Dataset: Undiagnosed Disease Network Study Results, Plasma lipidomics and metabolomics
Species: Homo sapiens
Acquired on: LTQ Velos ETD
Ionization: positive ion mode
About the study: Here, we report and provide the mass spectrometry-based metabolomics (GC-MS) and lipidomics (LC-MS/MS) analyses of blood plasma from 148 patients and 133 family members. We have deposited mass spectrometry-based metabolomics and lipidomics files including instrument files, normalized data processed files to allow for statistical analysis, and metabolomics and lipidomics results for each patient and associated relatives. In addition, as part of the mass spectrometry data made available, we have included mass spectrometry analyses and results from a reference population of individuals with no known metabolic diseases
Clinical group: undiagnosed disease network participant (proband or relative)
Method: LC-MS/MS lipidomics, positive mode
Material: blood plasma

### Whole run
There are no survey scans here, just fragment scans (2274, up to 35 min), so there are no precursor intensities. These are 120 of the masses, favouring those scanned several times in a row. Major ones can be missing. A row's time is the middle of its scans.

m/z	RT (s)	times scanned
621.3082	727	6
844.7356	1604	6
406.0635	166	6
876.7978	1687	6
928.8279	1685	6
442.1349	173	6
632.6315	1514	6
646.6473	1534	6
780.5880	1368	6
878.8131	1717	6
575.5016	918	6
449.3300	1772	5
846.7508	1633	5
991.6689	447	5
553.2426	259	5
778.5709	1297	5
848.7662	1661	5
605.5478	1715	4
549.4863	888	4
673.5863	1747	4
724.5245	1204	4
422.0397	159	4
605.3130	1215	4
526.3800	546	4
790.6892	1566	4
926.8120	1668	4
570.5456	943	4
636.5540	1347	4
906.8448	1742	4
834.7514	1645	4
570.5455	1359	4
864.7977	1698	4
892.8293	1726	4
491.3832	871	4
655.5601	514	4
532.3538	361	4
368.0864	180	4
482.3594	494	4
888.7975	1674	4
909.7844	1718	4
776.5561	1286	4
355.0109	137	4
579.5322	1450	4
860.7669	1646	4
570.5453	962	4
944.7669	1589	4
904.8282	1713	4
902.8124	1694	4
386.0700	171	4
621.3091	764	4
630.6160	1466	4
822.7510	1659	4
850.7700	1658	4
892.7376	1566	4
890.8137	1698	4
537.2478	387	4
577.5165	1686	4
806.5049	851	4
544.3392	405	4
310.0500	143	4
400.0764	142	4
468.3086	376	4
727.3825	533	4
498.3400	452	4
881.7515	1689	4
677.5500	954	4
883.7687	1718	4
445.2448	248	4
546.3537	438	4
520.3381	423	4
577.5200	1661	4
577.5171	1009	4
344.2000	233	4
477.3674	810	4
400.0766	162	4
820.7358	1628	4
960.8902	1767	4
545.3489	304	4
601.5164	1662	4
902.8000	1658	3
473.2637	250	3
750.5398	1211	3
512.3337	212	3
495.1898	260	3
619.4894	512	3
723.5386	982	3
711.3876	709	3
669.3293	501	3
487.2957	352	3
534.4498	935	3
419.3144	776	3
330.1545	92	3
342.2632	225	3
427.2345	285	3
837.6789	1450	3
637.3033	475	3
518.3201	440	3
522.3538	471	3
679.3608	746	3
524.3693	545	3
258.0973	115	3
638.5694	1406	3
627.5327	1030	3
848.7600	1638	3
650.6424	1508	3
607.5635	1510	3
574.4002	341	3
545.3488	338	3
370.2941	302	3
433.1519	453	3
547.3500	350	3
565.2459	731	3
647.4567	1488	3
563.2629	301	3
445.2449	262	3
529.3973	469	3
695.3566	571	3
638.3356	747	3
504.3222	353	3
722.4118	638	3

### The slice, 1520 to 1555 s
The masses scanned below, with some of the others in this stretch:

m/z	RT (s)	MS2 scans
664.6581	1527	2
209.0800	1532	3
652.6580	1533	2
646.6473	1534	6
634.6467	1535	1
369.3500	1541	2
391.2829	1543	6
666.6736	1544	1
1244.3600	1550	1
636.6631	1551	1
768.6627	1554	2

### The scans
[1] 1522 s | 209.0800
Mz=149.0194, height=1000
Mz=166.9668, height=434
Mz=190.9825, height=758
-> Tentative composition C11H13O4+. Much of the strong signal is not assigned to this ion.

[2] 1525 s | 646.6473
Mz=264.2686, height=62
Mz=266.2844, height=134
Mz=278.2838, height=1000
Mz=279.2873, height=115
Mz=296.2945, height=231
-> The ion is C43H84NO2+. Likely class: Sphingolipids.

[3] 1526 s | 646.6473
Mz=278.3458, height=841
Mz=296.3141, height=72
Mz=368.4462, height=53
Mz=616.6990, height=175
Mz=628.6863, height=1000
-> The ion is C43H84NO2+. A better scan would help confirm this. Much of the strong signal is not assigned to this ion.

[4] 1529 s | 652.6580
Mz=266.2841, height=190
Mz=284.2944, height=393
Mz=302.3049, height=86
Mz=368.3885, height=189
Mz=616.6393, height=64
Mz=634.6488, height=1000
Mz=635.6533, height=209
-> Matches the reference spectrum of Cer 42:0;O2: C42H85NO3, ion [M+H]+. Class: ceramide.

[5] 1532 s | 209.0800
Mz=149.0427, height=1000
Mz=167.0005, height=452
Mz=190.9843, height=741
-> Likely siloxane background ion. A better scan would help confirm this.

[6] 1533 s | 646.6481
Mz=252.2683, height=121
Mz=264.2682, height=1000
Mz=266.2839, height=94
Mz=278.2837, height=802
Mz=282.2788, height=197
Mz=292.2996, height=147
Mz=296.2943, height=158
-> Cer 43:1;O2, C43H85NO3, [M+H-H2O]+; ceramide by its class-specific fragments.

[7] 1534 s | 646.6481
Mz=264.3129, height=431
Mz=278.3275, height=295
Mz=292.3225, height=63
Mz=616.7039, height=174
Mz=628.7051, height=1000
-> The ion is C43H84NO2+. A better scan would help confirm this. Much of the strong signal is not assigned to this ion.

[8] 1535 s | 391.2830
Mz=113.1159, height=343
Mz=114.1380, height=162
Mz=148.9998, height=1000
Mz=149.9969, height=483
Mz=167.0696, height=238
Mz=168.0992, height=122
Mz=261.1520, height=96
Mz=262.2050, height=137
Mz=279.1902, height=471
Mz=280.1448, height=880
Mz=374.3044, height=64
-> Tentative composition C24H39O4+. A better scan would help confirm this. Much of the strong signal is not assigned to this ion.

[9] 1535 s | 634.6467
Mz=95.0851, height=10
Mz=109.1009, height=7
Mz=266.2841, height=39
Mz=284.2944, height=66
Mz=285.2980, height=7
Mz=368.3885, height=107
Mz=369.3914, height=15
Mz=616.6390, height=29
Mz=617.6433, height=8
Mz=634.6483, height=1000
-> Appears at about the same time as scan 4, and together they fit one molecule, C42H85NO3, as [M+H]+ there and [M+H-H2O]+ here. The ion is then C42H84NO2+.

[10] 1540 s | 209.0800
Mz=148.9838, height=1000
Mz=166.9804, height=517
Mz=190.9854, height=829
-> Likely inorganic or metal-containing ion.

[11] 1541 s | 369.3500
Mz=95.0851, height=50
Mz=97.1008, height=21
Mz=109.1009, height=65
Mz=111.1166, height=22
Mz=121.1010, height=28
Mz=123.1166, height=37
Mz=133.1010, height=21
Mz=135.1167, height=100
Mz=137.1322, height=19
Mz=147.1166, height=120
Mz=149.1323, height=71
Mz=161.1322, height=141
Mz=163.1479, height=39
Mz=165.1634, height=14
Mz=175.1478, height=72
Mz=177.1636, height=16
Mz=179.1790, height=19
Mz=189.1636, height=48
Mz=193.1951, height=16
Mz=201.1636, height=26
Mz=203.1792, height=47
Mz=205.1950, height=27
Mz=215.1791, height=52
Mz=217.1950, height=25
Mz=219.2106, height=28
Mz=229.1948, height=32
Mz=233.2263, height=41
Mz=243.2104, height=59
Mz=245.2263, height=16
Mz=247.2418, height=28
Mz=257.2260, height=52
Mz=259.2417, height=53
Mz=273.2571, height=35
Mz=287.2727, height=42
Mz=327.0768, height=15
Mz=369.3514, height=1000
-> The ion is C27H45+. Likely class: Steroids and steroid derivatives.

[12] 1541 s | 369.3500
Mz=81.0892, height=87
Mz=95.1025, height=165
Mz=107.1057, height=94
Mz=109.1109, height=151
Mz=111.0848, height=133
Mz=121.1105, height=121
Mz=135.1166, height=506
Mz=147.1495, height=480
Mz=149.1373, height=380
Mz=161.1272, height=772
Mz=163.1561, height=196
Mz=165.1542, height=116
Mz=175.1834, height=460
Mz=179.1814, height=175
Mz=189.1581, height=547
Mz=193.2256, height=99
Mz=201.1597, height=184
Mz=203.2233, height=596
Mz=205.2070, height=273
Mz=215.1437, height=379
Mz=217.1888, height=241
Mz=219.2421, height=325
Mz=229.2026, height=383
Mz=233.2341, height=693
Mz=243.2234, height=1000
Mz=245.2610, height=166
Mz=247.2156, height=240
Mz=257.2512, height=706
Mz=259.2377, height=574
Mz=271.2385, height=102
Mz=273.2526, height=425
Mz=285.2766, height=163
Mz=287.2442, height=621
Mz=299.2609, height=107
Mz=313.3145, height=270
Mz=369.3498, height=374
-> The ion is C27H45+. A better scan would help confirm this. Much of the strong signal is not assigned to this ion.

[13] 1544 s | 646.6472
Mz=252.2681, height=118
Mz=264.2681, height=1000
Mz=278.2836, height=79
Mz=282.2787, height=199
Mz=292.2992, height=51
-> Lipid: Cer 18:1;O2/25:0 (C43H85NO3, [M+H-H2O]+).

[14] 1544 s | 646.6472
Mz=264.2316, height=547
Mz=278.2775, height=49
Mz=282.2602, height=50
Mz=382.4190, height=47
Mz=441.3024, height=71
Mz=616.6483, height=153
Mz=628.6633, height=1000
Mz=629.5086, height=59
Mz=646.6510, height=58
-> Tentative composition C43H84NO2+. A better scan would help confirm this. Much of the strong signal is not assigned to this ion.

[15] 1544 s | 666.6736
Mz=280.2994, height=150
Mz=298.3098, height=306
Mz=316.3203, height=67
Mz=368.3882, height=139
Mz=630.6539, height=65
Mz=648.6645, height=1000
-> Neutral losses: H2O to 648.6645. A weak lead: Cer 43:0;O2, C43H87NO3, [M+H]+.

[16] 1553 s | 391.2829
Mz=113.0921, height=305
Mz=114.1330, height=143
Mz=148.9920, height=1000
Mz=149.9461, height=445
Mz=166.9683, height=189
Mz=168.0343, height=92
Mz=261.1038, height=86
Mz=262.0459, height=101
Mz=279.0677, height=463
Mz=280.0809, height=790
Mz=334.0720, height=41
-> The ion is C24H39O4+. A better scan would help confirm this. Much of the strong signal is not assigned to this ion.

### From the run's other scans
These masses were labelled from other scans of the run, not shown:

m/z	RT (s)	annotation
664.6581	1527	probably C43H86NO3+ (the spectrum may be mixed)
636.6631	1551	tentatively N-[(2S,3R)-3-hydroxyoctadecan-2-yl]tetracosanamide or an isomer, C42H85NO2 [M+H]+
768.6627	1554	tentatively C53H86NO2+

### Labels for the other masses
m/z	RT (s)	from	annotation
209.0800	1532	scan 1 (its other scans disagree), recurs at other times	tentatively C11H13O4+ (the spectrum may be mixed) (perhaps background, or a peak's tail)
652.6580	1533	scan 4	putatively Cer 42:0;O2, C42H85NO3 [M+H]+
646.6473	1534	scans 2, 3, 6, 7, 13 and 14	Cer 43:1;O2, C43H85NO3 [M+H-H2O]+
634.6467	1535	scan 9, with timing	probably [M+H-H2O]+ of the molecule that gives 652.6580 (putatively Cer 42:0;O2)
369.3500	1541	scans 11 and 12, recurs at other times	C27H45+ (perhaps background, or a peak's tail)
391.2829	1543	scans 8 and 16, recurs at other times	tentatively C24H39O4+ (the spectrum may be mixed) (perhaps background, or a peak's tail)
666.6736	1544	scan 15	tentatively Cer 43:0;O2, C43H87NO3 [M+H]+
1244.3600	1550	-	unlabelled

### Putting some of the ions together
- At 1533 s, 2 masses probably come from one molecule, putatively Cer 42:0;O2 (C42H85NO3): 652.6580 [M+H]+ and 634.6467 [M+H-H2O]+.